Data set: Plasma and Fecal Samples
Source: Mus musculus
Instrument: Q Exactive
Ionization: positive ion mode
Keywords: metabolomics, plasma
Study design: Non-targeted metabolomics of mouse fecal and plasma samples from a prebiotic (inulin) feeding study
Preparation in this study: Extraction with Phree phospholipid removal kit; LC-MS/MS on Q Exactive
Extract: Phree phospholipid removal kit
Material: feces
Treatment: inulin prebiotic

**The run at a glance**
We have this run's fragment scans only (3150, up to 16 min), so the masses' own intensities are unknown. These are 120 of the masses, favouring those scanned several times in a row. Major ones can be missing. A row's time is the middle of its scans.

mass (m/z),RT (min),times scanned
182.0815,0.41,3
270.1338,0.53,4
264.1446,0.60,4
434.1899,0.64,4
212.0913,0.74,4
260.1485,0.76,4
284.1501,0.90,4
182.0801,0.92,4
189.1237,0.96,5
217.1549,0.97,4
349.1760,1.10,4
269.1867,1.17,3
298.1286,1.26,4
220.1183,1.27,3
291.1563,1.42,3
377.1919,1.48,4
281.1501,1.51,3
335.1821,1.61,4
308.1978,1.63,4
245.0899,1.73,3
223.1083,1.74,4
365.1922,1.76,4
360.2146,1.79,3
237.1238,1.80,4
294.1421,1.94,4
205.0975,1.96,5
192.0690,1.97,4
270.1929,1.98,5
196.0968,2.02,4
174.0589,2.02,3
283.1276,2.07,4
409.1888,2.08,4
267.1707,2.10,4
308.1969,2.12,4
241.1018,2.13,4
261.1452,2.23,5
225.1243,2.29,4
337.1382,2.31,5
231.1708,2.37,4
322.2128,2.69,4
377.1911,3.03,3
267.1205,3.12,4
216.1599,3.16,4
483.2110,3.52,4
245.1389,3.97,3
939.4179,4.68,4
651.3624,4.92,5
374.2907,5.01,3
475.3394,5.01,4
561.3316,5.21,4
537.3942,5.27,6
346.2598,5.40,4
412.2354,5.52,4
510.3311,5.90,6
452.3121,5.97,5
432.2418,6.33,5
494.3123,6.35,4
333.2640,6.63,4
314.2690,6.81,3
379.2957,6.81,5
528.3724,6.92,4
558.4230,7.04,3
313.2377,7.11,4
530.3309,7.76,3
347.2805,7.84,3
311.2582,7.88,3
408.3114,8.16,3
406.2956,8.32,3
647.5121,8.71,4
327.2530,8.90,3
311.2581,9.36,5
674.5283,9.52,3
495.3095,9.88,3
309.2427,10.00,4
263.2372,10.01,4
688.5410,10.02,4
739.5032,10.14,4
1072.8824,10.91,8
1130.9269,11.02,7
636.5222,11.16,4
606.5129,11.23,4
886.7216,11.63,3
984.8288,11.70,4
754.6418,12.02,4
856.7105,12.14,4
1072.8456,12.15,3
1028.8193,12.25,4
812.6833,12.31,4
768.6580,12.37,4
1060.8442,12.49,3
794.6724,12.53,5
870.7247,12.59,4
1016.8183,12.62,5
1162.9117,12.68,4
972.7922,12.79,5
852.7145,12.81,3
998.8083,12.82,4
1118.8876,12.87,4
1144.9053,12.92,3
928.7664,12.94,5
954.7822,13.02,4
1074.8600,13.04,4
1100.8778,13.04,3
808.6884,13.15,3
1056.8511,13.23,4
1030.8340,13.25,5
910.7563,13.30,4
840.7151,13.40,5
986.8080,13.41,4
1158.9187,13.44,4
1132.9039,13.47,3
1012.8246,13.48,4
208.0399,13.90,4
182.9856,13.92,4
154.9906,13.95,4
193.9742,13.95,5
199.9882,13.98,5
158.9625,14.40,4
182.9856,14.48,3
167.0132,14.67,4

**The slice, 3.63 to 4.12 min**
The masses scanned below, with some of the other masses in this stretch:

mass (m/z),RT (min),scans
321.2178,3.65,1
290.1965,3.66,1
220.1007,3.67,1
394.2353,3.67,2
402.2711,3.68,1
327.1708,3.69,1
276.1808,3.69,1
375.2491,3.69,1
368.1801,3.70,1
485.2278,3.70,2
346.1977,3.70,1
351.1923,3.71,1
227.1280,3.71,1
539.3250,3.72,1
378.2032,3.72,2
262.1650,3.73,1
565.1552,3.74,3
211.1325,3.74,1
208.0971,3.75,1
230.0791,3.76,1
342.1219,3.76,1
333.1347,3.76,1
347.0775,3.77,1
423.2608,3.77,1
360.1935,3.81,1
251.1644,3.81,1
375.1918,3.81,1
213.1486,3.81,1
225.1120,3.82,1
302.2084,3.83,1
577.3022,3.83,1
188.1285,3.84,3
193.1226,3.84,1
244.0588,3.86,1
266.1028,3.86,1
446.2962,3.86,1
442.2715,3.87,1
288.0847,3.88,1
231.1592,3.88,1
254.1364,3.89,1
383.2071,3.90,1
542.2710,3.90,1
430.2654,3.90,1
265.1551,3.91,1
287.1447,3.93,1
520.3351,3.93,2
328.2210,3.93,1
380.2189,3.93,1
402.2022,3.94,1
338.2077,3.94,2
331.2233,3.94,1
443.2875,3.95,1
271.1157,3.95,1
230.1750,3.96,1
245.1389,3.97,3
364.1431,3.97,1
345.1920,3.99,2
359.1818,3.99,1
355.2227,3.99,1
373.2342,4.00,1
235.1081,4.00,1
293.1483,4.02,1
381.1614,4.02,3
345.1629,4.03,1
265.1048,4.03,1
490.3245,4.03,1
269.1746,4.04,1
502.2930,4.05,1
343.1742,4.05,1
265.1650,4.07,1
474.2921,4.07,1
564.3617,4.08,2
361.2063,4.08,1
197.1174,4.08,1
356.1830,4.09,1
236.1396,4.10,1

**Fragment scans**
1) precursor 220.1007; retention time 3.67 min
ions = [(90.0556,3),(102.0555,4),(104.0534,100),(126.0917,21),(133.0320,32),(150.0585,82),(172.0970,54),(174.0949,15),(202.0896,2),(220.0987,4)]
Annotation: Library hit: Met-C4:0; C9H17NO3S; [M+H]+; CCCC(=O)NC(CCSC)C(=O)O.
Peak assignments: m/z 102.0555 C4H8NO2+ | m/z 104.0534 C4H10NS+ | m/z 126.0917 C7H12NO+ (loss of C2H6O2S) | m/z 133.0320 C5H9O2S+ (loss of C4H9NO) | m/z 150.0585 C5H12NO2S+ (loss of C4H6O) | m/z 172.0970 C8H14NO3+ (loss of CH4S) | m/z 174.0949 C8H16NOS+ (loss of CH2O2) | m/z 202.0896 C9H16NO2S+ (loss of H2O) | m/z 220.0987 precursor

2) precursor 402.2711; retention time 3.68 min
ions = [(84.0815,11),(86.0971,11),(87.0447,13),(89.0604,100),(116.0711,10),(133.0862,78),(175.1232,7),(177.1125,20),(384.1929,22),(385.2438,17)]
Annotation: Ion C17H40NO9+, likely [M+NH4]+ of C17H36O9; structure open. Confidence 0.93. Likely class: Organooxygen compounds.
Peak assignments: m/z 87.0447 C4H7O2+ | m/z 89.0604 C4H9O2+ | m/z 133.0862 C6H13O3+ | m/z 177.1125 C8H17O4+ | m/z 385.2438 C17H37O9+ (loss of NH3)
Ranked candidates for C17H36O9 [M+NH4]+: COCCOCCOCCOCCOCCOCCOCCOCCO, p=0.23 | OCCOCCOCCOCCCOCCOCCOCCOCCO (in silico), p=0.06 | OCCOCCOCCCOCCOCCOCCOCCOCCO (in silico), p=0.03 | something else, p=0.68

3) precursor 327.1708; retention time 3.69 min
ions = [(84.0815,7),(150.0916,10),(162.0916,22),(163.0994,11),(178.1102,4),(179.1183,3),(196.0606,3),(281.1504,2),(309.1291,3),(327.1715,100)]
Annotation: C19H23N2O3+ fits the precursor's mass; [M+H]+ of C19H22N2O3. Structure not assigned.
Peak assignments: m/z 84.0815 C5H10N+ | m/z 150.0916 C9H12NO+ | m/z 162.0916 C10H12NO+ | m/z 163.0994 C10H13NO+• | m/z 178.1102 C10H14N2O+• | m/z 179.1183 C10H15N2O+ | m/z 327.1715 precursor

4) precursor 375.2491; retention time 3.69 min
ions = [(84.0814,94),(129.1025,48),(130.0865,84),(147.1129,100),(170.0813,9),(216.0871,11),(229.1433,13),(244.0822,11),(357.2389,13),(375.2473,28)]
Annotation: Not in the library, but it fragments like 3-hydroxydecanoyl lysine (CCCCCCCC(O)CC(=O)NC(CCCCN)C(=O)O) offset by +58.0055 = +C2H2O2. Ion C18H35N2O6+, neutral C18H34N2O6. The scaffold is a hypothesis.
Peak assignments: m/z 84.0814 C5H10N+ | m/z 129.1025 C6H13N2O+ | m/z 130.0865 C6H12NO2+ | m/z 147.1129 C6H15N2O2+ | m/z 170.0813 C8H12NO3+ | m/z 357.2389 C18H33N2O5+ (loss of H2O) | m/z 375.2473 precursor

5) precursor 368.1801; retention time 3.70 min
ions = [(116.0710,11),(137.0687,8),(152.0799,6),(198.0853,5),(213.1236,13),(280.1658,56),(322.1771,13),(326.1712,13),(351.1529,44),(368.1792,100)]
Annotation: Ion C15H27N3NaO6+, likely [M+Na]+ of C15H27N3O6; structure open. Confidence 0.88. Likely class: Carboxylic acids and derivatives. This ion alone may not settle the call.
Peak assignments: m/z 116.0710 C5H10NO2+ | m/z 137.0687 C5H10N2NaO+ | m/z 152.0799 C5H11N3NaO+ | m/z 198.0853 C6H13N3NaO3+ | m/z 213.1236 C10H17N2O3+ | m/z 280.1658 C14H22N3O3+ | m/z 326.1712 C15H24N3O5+ | m/z 351.1529 C15H24N2NaO6+ (loss of NH3) | m/z 368.1792 precursor

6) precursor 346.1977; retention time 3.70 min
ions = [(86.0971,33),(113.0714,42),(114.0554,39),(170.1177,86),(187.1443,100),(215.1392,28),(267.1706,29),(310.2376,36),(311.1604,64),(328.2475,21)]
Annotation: Elutes with scan 5, and together they fit one molecule, C15H27N3O6, as [M+Na]+ there and [M+H]+ here. That would make the ion C15H28N3O6+.
Peak assignments: m/z 86.0971 C5H12N+ | m/z 113.0714 C5H9N2O+ | m/z 114.0554 C5H8NO2+ | m/z 170.1177 C9H16NO2+ | m/z 187.1443 C9H19N2O2+ | m/z 215.1392 C10H19N2O3+ | m/z 267.1706 C14H23N2O3+ (loss of CH5NO3) | m/z 311.1604 C15H23N2O5+ (loss of H2O + NH3)
Ranked candidates for C15H27N3O6 [M+H]+: NC(=O)NCCCC(NC(=O)CCCCCCCC(=O)O)C(=O)O (in silico), p=0.25 | something else, p=0.75

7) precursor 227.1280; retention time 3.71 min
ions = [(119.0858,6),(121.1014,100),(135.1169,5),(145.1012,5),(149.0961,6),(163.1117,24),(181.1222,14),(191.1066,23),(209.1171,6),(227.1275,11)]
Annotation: The ion is C12H19O4+. Confidence 1.00.
Peak assignments: m/z 119.0858 C9H11+ | m/z 121.1014 C9H13+ | m/z 135.1169 C10H15+ (loss of C2H4O4) | m/z 145.1012 C11H13+ | m/z 149.0961 C10H13O+ (loss of C2H6O3) | m/z 163.1117 C11H15O+ (loss of CH2O2 + H2O) | m/z 181.1222 C11H17O2+ (loss of CH2O2) | m/z 191.1066 C12H15O2+ (loss of 2 H2O) | m/z 209.1171 C12H17O3+ (loss of H2O) | m/z 227.1275 precursor

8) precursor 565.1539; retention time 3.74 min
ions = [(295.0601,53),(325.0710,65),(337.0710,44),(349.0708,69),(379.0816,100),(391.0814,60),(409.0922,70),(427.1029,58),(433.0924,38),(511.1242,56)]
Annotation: The ion is C26H29O14+. Confidence 1.00. Likely class: Flavonoids.
Peak assignments: m/z 295.0601 C17H11O5+ | m/z 325.0710 C18H13O6+ | m/z 337.0710 C19H13O6+ | m/z 427.1029 C22H19O9+ | m/z 433.0924 C24H17O8+ | m/z 511.1242 C26H23O11+ (loss of 3 H2O)

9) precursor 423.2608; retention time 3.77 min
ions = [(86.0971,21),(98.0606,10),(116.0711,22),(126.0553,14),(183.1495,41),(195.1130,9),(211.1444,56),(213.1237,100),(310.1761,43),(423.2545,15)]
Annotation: Ion C21H35N4O5+, likely [M+H]+ of C21H34N4O5; structure open. Confidence 0.99. Likely class: Polypeptides.
Peak assignments: m/z 86.0971 C5H12N+ | m/z 98.0606 C5H8NO+ | m/z 116.0711 C5H10NO2+ | m/z 126.0553 C6H8NO2+ | m/z 183.1495 C10H19N2O+ | m/z 195.1130 C10H15N2O2+ | m/z 211.1444 C11H19N2O2+ | m/z 213.1237 C10H17N2O3+ | m/z 310.1761 C15H24N3O4+
Ranked candidates for C21H34N4O5 [M+H]+: CC(C)CC(N)C(=O)N1CCCC1C(=O)N1CCCC1C(=O)N1CCCC1C(=O)O (in silico), p=0.12 | CCC(C)C(N)C(=O)N1CCCC1C(=O)N1CCCC1C(=O)N1CCCC1C(=O)O (in silico), p=0.09 | something else, p=0.79

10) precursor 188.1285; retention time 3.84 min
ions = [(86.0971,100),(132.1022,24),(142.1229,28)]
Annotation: The ion is C9H18NO3+. Confidence 1.00. Likely class: Carboxylic acids and derivatives.
Peak assignments: m/z 86.0971 C5H12N+ | m/z 132.1022 C6H14NO2+ (loss of C3H4O) | m/z 142.1229 C8H16NO+ (loss of CH2O2)

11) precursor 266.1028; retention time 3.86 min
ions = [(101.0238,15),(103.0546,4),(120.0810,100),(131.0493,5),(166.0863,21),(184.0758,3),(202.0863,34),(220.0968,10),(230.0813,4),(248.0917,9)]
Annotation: Likely N-succinyl-phenylalanine, O=C(O)CCC(=O)NC(Cc1ccccc1)C(=O)O (C13H15NO5, [M+H]+). Confidence 0.74. Likely class: Carboxylic acids and derivatives.
Peak assignments: m/z 101.0238 C4H5O3+ | m/z 120.0810 C8H10N+ phenylalanine immonium | m/z 131.0493 C9H7O+ | m/z 166.0863 C9H12NO2+ | m/z 202.0863 C12H12NO2+ (loss of CH2O2 + H2O) | m/z 220.0968 C12H14NO3+ (loss of CH2O2) | m/z 230.0813 C13H12NO3+ (loss of 2 H2O) | m/z 248.0917 C13H14NO4+ (loss of H2O)
Ranked candidates for C13H15NO5 [M+H]+: N-succinyl-phenylalanine, O=C(O)CCC(=O)NC(Cc1ccccc1)C(=O)O, p=0.74 | something else, p=0.26

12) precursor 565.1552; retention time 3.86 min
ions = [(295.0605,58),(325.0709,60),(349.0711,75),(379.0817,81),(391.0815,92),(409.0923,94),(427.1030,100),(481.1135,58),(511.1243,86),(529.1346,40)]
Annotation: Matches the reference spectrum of Isoschaftoside. Formula C26H28O14, ion [M+H]+, structure O=c1cc(-c2ccc(O)cc2)oc2c(C3OC(CO)C(O)C(O)C3O)c(O)c(C3OCC(O)C(O)C3O)c(O)c12. Alternative with the same formula: Schaftoside (O=c1cc(-c2ccc(O)cc2)oc2c(C3OCC(O)C(O)C3O)c(O)c(C3OC(CO)C(O)C(O)C3O)c(O)c12). Belongs to Flavonoids.
Peak assignments: m/z 295.0605 C17H11O5+ | m/z 325.0709 C18H13O6+ | m/z 427.1030 C22H19O9+ | m/z 481.1135 C25H21O10+ | m/z 511.1243 C26H23O11+ (loss of 3 H2O) | m/z 529.1346 C26H25O12+ (loss of 2 H2O)

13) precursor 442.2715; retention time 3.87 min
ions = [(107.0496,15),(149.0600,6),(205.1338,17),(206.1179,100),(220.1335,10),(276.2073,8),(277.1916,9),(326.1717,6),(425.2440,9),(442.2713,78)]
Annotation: Ion C25H36N3O4+, likely [M+H]+ of C25H35N3O4; structure open. Confidence 0.95. Likely class: Phenols.
Peak assignments: m/z 107.0496 C7H7O+ | m/z 149.0600 C9H9O2+ | m/z 205.1338 C12H17N2O+ | m/z 206.1179 C12H16NO2+ | m/z 220.1335 C13H18NO2+ | m/z 276.2073 C16H26N3O+ | m/z 277.1916 C16H25N2O2+ | m/z 425.2440 C25H33N2O4+ (loss of NH3) | m/z 442.2713 precursor
Ranked candidates for C25H35N3O4 [M+H]+: NCCCCN(CCCNC(=O)CCc1ccc(O)cc1)C(=O)CCc1ccc(O)cc1 (in silico), p=0.16 | O=C(CCc1ccc(O)cc1)NCCCCNCCCNC(=O)CCc1ccc(O)cc1 (in silico), p=0.06 | something else, p=0.78

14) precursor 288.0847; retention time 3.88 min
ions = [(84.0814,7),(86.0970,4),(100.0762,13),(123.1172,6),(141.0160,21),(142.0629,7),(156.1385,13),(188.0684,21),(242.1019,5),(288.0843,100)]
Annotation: Appears at about the same time as scan 11, and together they fit one molecule, C13H15NO5, as [M+H]+ there and [M+Na]+ here. That would make the ion C13H15NNaO5+.
Peak assignments: m/z 84.0814 C5H10N+ | m/z 86.0970 C5H12N+ | m/z 100.0762 C5H10NO+ | m/z 141.0160 C4H6NaO4+ | m/z 142.0629 C8H9NNa+ | m/z 188.0684 C9H11NNaO2+ | m/z 288.0843 precursor
Ranked candidates for C13H15NO5 [M+Na]+: N-succinyl-phenylalanine, O=C(O)CCC(=O)NC(Cc1ccccc1)C(=O)O, p=0.49 | something else, p=0.51

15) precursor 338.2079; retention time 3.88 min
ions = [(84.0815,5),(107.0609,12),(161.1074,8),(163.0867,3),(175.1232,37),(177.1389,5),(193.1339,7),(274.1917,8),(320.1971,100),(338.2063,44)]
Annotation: Ion C17H28N3O4+, likely [M+H]+ of C17H27N3O4; structure open. Confidence 0.85. Likely class: Carboxylic acids and derivatives.
Peak assignments: m/z 84.0815 C5H10N+ | m/z 107.0609 C6H7N2+ | m/z 161.1074 C10H13N2+ | m/z 175.1232 C11H15N2+ | m/z 177.1389 C11H17N2+ | m/z 193.1339 C11H17N2O+ | m/z 274.1917 C16H24N3O+ (loss of CH2O2 + H2O) | m/z 320.1971 C17H26N3O3+ (loss of H2O) | m/z 338.2063 precursor

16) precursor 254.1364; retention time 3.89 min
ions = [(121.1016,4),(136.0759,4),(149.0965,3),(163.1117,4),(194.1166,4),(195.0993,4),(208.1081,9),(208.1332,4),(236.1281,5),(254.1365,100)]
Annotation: Mass differences fit C2H4O2 to 194.1166.

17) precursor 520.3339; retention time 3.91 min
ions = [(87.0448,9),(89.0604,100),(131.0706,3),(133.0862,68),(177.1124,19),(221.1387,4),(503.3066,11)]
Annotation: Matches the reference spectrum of undecaethylene glycol. Formula C22H46O12, ion [M+NH4]+, structure OCCOCCOCCOCCOCCOCCOCCOCCOCCOCCOCCO. Class: Organic oxygen compounds > Organooxygen compounds.
Peak assignments: m/z 87.0448 C4H7O2+ | m/z 89.0604 C4H9O2+ | m/z 131.0706 C6H11O3+ | m/z 133.0862 C6H13O3+ | m/z 177.1124 C8H17O4+ | m/z 221.1387 C10H21O5+ | m/z 503.3066 C22H47O12+ (loss of NH3)

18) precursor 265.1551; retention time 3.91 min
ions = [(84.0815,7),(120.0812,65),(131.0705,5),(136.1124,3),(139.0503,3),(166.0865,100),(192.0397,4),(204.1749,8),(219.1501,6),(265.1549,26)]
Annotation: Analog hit: Glycyl-L-phenylalanine | NCC(=O)NC(Cc1ccccc1)C(=O)O | [M+H]+ | delta +42.0470 | +C3H6. That gives C14H20N2O3 ([M+H]+). The formula is firmer than the structure.
Peak assignments: m/z 84.0815 C5H10N+ | m/z 120.0812 C8H10N+ | m/z 166.0865 C9H12NO2+ (loss of C5H9NO) | m/z 219.1501 C13H19N2O+ (loss of CH2O2) | m/z 265.1549 precursor

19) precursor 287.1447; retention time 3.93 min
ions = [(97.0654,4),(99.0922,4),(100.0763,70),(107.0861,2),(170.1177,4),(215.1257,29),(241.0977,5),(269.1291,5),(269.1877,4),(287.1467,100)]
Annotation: Fragments with one fitting formula: 100.0763 C5H10NO+, 99.0922 C5H11N2+, 97.0654 C6H9O+.

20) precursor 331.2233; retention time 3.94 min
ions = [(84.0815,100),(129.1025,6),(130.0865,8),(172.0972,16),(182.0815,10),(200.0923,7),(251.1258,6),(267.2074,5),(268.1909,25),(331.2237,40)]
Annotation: Ion C16H31N2O5+, likely [M+H]+ of C16H30N2O5; structure open. Confidence 0.92.
Peak assignments: m/z 84.0815 C5H10N+ | m/z 129.1025 C6H13N2O+ | m/z 130.0865 C6H12NO2+ | m/z 172.0972 C8H14NO3+ | m/z 182.0815 C9H12NO3+ | m/z 200.0923 C9H14NO4+ | m/z 267.2074 C15H27N2O2+ (loss of CH2O2 + H2O) | m/z 268.1909 C15H26NO3+ (loss of CH5NO2) | m/z 331.2237 precursor
Ranked candidates for C16H30N2O5 [M+H]+: NCCCCC(NC(=O)CCCCCCCCC(=O)O)C(=O)O (in silico), p=0.10 | NC(CCCCNC(=O)CCCCCCCCC(=O)O)C(=O)O (in silico), p=0.09 | something else, p=0.81

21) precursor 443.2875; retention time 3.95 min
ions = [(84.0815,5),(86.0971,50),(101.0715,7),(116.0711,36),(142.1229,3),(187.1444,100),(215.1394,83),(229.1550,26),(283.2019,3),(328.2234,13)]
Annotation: Ion C21H39N4O6+, likely [M+H]+ of C21H38N4O6; structure open. Confidence 0.98.
Peak assignments: m/z 84.0815 C5H10N+ | m/z 86.0971 C5H12N+ | m/z 101.0715 C4H9N2O+ | m/z 116.0711 C5H10NO2+ | m/z 187.1444 C9H19N2O2+ | m/z 215.1394 C10H19N2O3+ | m/z 229.1550 C11H21N2O3+ | m/z 328.2234 C16H30N3O4+
Ranked candidates for C21H38N4O6 [M+H]+: CCC(C)C(NC(=O)C(N)C(C)O)C(=O)NC(C(=O)N1CCCC1C(=O)O)C(C)CC (in silico), p=0.07 | CCC(C)C(NC(=O)C(N)C(C)O)C(=O)NC(CC(C)C)C(=O)N1CCCC1C(=O)O (in silico), p=0.04 | something else, p=0.89

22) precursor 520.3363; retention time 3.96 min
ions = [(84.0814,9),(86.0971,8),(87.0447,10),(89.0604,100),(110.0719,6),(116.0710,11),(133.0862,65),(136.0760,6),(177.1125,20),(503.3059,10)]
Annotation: The ion is C22H50NO12+. Confidence 0.98. Likely class: Organooxygen compounds.
Peak assignments: m/z 87.0447 C4H7O2+ | m/z 89.0604 C4H9O2+ | m/z 133.0862 C6H13O3+ | m/z 177.1125 C8H17O4+ | m/z 503.3059 C22H47O12+ (loss of NH3)

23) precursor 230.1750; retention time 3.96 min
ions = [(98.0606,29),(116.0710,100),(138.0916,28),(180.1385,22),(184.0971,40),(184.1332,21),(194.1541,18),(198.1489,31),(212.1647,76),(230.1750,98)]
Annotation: Ion C12H24NO3+, likely [M+H]+ of C12H23NO3; structure open. Confidence 0.78.
Peak assignments: m/z 98.0606 C5H8NO+ | m/z 116.0710 C5H10NO2+ | m/z 180.1385 C11H18NO+ | m/z 184.1332 C10H18NO2+ (loss of C2H6O) | m/z 194.1541 C12H20NO+ (loss of 2 H2O) | m/z 198.1489 C11H20NO2+ (loss of CH4O) | m/z 212.1647 C12H22NO2+ (loss of H2O) | m/z 230.1750 precursor

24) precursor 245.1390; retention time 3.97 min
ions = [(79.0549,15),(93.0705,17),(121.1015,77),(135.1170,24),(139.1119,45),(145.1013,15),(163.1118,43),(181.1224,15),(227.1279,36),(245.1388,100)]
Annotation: Ion C12H21O5+, likely [M+H]+ of C12H20O5; structure open. Confidence 0.93.
Peak assignments: m/z 79.0549 C6H7+ | m/z 93.0705 C7H9+ | m/z 121.1015 C9H13+ | m/z 135.1170 C10H15+ | m/z 139.1119 C9H15O+ | m/z 145.1013 C11H13+ | m/z 163.1118 C11H15O+ | m/z 181.1224 C11H17O2+ (loss of CH2O2 + H2O) | m/z 227.1279 C12H19O4+ (loss of H2O) | m/z 245.1388 precursor
Ranked candidates for C12H20O5 [M+H]+: Pandangolide 1a, CC1CCCCCC(O)C(=O)C(O)CC(=O)O1, p=0.06 | 6-[5-(carboxymethyl)oxolan-2-yl]hexanoic acid, O=C(O)CCCCCC1CCC(CC(=O)O)O1, p=0.05 | O=C(O)CCCCCCCC1OC(=O)CC1O, p=0.03 | something else, p=0.86

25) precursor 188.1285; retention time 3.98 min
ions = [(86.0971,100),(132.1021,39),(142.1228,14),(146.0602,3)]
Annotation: Ion C9H18NO3+, likely [M+H]+ of C9H17NO3; structure open. Confidence 0.98. Likely class: Carboxylic acids and derivatives.
Peak assignments: m/z 86.0971 C5H12N+ | m/z 132.1021 C6H14NO2+ (loss of C3H4O) | m/z 142.1228 C8H16NO+ (loss of CH2O2)
Ranked candidates for C9H17NO3 [M+H]+: 4-methyl-2-(propanoylamino)pentanoic acid, CCC(=O)NC(CC(C)C)C(=O)O, p=0.22 | something else, p=0.78

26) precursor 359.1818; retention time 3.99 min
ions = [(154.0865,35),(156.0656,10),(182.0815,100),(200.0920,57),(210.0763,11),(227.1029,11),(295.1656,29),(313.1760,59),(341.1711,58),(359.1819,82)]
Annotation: Ion C16H27N2O7+, likely [M+H]+ of C16H26N2O7; structure open. Confidence 0.96. Likely class: Carboxylic acids and derivatives.
Peak assignments: m/z 154.0865 C8H12NO2+ | m/z 156.0656 C7H10NO3+ | m/z 182.0815 C9H12NO3+ | m/z 200.0920 C9H14NO4+ | m/z 210.0763 C10H12NO4+ | m/z 227.1029 C10H15N2O4+ | m/z 295.1656 C15H23N2O4+ (loss of CH2O2 + H2O) | m/z 313.1760 C15H25N2O5+ (loss of CH2O2) | m/z 341.1711 C16H25N2O6+ (loss of H2O) | m/z 359.1819 precursor

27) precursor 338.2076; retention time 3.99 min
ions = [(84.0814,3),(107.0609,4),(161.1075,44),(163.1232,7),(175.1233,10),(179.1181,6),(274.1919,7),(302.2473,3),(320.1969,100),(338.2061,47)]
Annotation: Ion C17H28N3O4+, likely [M+H]+ of C17H27N3O4; structure open. Confidence 0.86. Likely class: Carboxylic acids and derivatives.
Peak assignments: m/z 161.1075 C10H13N2+ | m/z 163.1232 C10H15N2+ | m/z 175.1233 C11H15N2+ | m/z 179.1181 C10H15N2O+ | m/z 274.1919 C16H24N3O+ (loss of CH2O2 + H2O) | m/z 320.1969 C17H26N3O3+ (loss of H2O) | m/z 338.2061 precursor

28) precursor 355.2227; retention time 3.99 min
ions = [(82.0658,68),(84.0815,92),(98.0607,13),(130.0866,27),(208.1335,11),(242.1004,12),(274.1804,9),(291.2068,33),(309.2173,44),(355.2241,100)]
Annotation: The ion is C18H31N2O5+. This ion alone may not settle the call. Confidence 0.92.
Peak assignments: m/z 82.0658 C5H8N+ | m/z 84.0815 C5H10N+ | m/z 98.0607 C5H8NO+ | m/z 130.0866 C6H12NO2+ | m/z 208.1335 C12H18NO2+ | m/z 274.1804 C17H24NO2+ | m/z 291.2068 C17H27N2O2+ (loss of CH2O2 + H2O) | m/z 309.2173 C17H29N2O3+ (loss of CH2O2) | m/z 355.2241 precursor

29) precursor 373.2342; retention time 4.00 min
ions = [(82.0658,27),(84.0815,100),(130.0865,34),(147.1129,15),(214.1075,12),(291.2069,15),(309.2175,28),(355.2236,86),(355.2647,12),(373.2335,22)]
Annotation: Ion C18H33N2O6+, likely [M+H]+ of C18H32N2O6; structure open. Confidence 0.93. Likely class: Carboxylic acids and derivatives.
Peak assignments: m/z 82.0658 C5H8N+ | m/z 84.0815 C5H10N+ | m/z 130.0865 C6H12NO2+ | m/z 147.1129 C6H15N2O2+ | m/z 214.1075 C10H16NO4+ | m/z 291.2069 C17H27N2O2+ | m/z 309.2175 C17H29N2O3+ (loss of CH2O2 + H2O) | m/z 355.2236 C18H31N2O5+ (loss of H2O) | m/z 373.2335 precursor

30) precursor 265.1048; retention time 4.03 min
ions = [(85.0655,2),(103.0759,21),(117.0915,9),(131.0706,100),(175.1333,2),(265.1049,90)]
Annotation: The ion is C12H18NaO5+. This ion alone may not settle the call. Confidence 0.92.
Peak assignments: m/z 103.0759 C5H11O2+ | m/z 117.0915 C6H13O2+ | m/z 131.0706 C6H11O3+ | m/z 265.1049 precursor

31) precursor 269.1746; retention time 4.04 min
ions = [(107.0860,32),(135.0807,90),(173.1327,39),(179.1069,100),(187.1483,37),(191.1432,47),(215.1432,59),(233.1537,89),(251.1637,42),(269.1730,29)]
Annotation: The ion is C15H25O4+. Confidence 1.00.
Peak assignments: m/z 107.0860 C8H11+ | m/z 135.0807 C9H11O+ | m/z 173.1327 C13H17+ | m/z 179.1069 C11H15O2+ (loss of C4H10O2) | m/z 187.1483 C14H19+ | m/z 191.1432 C13H19O+ (loss of C2H6O3) | m/z 215.1432 C15H19O+ (loss of 3 H2O) | m/z 233.1537 C15H21O2+ (loss of 2 H2O) | m/z 251.1637 C15H23O3+ (loss of H2O) | m/z 269.1730 precursor

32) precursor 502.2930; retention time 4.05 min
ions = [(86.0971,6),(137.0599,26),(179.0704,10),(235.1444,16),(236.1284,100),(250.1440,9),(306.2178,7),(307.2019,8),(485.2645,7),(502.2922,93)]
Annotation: Ion C27H40N3O6+, likely [M+H]+ of C27H39N3O6; structure open. Confidence 0.96. Likely class: Phenols.
Peak assignments: m/z 86.0971 C5H12N+ | m/z 137.0599 C8H9O2+ | m/z 179.0704 C10H11O3+ | m/z 235.1444 C13H19N2O2+ | m/z 236.1284 C13H18NO3+ | m/z 250.1440 C14H20NO3+ | m/z 306.2178 C17H28N3O2+ | m/z 307.2019 C17H27N2O3+ | m/z 485.2645 C27H37N2O6+ (loss of NH3) | m/z 502.2922 precursor
Ranked candidates for C27H39N3O6 [M+H]+: COc1cc(CCC(=O)NCCCCNCCCNC(=O)CCc2ccc(O)c(OC)c2)ccc1O (in silico), p=0.16 | COc1ccc(CCC(=O)NCCCCNCCCNC(=O)CCc2ccc(OC)c(O)c2)cc1O (in silico), p=0.03 | something else, p=0.81

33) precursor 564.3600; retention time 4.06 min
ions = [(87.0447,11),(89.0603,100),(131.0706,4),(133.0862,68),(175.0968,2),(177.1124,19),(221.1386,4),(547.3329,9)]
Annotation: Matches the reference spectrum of dodecaethylene glycol. Formula C24H50O13, ion [M+NH4]+, structure C(COCCO)OCCOCCOCCOCCOCCOCCOCCOCCOCCOCCO. Compound class: Organic oxygen compounds > Organooxygen compounds.
Peak assignments: m/z 87.0447 C4H7O2+ | m/z 89.0603 C4H9O2+ | m/z 131.0706 C6H11O3+ | m/z 133.0862 C6H13O3+ | m/z 175.0968 C8H15O4+ | m/z 177.1124 C8H17O4+ | m/z 221.1386 C10H21O5+ | m/z 547.3329 C24H51O13+ (loss of NH3)

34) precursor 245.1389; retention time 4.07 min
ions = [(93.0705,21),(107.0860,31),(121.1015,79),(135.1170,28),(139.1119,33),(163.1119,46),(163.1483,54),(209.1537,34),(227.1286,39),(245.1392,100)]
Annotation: Ion C12H21O5+, likely [M+H]+ of C12H20O5; structure open. Confidence 0.90.
Peak assignments: m/z 93.0705 C7H9+ | m/z 107.0860 C8H11+ | m/z 121.1015 C9H13+ | m/z 135.1170 C10H15+ | m/z 139.1119 C9H15O+ | m/z 163.1119 C11H15O+ | m/z 227.1286 C12H19O4+ (loss of H2O) | m/z 245.1392 precursor
Ranked candidates for C12H20O5 [M+H]+: Pandangolide 1a, CC1CCCCCC(O)C(=O)C(O)CC(=O)O1, p=0.06 | 6-[5-(carboxymethyl)oxolan-2-yl]hexanoic acid, O=C(O)CCCCCC1CCC(CC(=O)O)O1, p=0.05 | O=C(O)CCCCCCCC1OC(=O)CC1O, p=0.03 | something else, p=0.86

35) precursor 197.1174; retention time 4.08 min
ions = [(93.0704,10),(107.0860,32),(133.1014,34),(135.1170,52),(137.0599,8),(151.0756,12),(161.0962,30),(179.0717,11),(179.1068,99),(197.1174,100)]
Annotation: Loliolide, C11H16O3, [M+H]+, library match (level 2). SMILES CC1(C)CC(O)CC2(C)OC(=O)C=C12 A positional isomer or stereoisomer could give the same spectrum. (Organoheterocyclic compounds / Benzofurans).
Peak assignments: m/z 93.0704 C7H9+ | m/z 107.0860 C8H11+ (loss of C3H6O3) | m/z 133.1014 C10H13+ (loss of CH2O2 + H2O) | m/z 135.1170 C10H15+ (loss of CH2O3) | m/z 137.0599 C8H9O2+ (loss of C3H8O) | m/z 151.0756 C9H11O2+ (loss of C2H6O) | m/z 161.0962 C11H13O+ (loss of 2 H2O) | m/z 179.1068 C11H15O2+ (loss of H2O) | m/z 197.1174 precursor

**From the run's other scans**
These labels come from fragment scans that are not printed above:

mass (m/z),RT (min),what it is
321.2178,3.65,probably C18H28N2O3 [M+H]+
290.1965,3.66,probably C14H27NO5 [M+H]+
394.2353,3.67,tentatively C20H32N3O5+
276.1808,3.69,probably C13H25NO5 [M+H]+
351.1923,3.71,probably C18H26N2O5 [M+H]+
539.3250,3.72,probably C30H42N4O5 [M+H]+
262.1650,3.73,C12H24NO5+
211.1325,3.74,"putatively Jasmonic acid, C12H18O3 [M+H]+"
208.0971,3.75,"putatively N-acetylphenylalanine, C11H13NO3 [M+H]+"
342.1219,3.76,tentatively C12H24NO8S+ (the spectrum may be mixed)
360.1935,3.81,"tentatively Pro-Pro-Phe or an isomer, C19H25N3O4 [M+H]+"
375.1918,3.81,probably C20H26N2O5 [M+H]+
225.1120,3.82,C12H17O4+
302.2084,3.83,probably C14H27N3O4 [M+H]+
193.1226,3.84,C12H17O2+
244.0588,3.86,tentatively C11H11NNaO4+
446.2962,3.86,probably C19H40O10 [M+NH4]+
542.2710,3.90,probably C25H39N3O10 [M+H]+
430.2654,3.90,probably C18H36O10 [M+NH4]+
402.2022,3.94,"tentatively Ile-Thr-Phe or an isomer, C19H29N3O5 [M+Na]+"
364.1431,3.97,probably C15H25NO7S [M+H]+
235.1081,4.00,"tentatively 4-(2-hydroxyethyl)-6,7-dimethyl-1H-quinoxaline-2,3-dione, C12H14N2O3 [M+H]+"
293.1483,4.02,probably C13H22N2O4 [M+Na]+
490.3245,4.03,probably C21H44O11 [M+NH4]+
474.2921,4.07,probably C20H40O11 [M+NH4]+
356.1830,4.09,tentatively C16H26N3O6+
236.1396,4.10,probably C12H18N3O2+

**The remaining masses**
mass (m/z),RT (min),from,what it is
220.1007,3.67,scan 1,"putatively Met-C4:0, C9H17NO3S [M+H]+"
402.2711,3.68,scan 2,probably C17H36O9 [M+NH4]+
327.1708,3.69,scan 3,probably C19H22N2O3 [M+H]+
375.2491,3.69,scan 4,C18H35N2O6+
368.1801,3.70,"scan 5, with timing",probably [M+Na]+ of the molecule that gives 346.1977 (C15H27N3O6)
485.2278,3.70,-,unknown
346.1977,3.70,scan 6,probably C15H27N3O6 [M+H]+
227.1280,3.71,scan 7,C12H19O4+
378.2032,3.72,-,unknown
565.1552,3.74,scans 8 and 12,"putatively Isoschaftoside or an isomer, C26H28O14 [M+H]+"
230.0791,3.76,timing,probably [M+Na]+ of the molecule that gives 208.0971 (putatively N-acetylphenylalanine)
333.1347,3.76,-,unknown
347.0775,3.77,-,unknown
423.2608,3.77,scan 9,probably C21H34N4O5 [M+H]+
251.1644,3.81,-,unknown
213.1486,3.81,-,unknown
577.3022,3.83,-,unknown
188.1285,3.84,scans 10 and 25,probably C9H17NO3 [M+H]+
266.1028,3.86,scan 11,"likely N-succinyl-phenylalanine, C13H15NO5 [M+H]+"
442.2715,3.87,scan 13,probably C25H35N3O4 [M+H]+
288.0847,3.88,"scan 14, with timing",probably [M+Na]+ of the molecule that gives 266.1028 (likely N-succinyl-phenylalanine)
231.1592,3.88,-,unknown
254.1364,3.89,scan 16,unknown
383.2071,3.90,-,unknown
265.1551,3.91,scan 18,probably C14H20N2O3 [M+H]+
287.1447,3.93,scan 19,unknown
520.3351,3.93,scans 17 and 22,"putatively undecaethylene glycol, C22H46O12 [M+NH4]+, usually a lab contaminant"
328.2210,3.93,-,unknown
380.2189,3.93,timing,probably [M+H]+ of the molecule that gives 402.2022 (tentatively Ile-Thr-Phe or an isomer)
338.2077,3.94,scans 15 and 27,probably C17H27N3O4 [M+H]+
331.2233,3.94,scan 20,probably C16H30N2O5 [M+H]+
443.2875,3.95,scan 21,probably C21H38N4O6 [M+H]+
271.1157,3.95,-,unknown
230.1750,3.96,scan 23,probably C12H23NO3 [M+H]+
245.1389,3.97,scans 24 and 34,probably C12H20O5 [M+H]+
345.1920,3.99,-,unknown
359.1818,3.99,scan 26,probably C16H26N2O7 [M+H]+
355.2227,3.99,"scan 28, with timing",probably [M+H-H2O]+ of the molecule that gives 373.2342 (C18H32N2O6)
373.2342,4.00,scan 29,probably C18H32N2O6 [M+H]+
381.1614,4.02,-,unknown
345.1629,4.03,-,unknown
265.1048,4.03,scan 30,probably C12H18NaO5+
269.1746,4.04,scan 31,C15H25O4+
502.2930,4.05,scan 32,probably C27H39N3O6 [M+H]+
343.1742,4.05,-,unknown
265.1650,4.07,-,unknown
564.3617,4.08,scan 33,"putatively dodecaethylene glycol, C24H50O13 [M+NH4]+, usually a lab contaminant"
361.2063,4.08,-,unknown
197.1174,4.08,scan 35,"putatively Loliolide, C11H16O3 [M+H]+"

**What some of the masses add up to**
- At 3.70 min, 2 masses probably come from one molecule, C15H27N3O6: 346.1977 [M+H]+ and 368.1801 [M+Na]+.
- At 3.75 min, 2 masses probably come from one molecule, putatively N-acetylphenylalanine (C11H13NO3): 208.0971 [M+H]+ and 230.0791 [M+Na]+.
- At 3.86 min, 2 masses probably come from one molecule, likely N-succinyl-phenylalanine (C13H15NO5): 266.1028 [M+H]+ and 288.0847 [M+Na]+.
- At 3.94 min, 2 masses probably come from one molecule, tentatively Ile-Thr-Phe or an isomer (C19H29N3O5): 402.2022 [M+Na]+ and 380.2189 [M+H]+.
- At 4.00 min, 2 masses probably come from one molecule, C18H32N2O6: 373.2342 [M+H]+ and 355.2227 [M+H-H2O]+.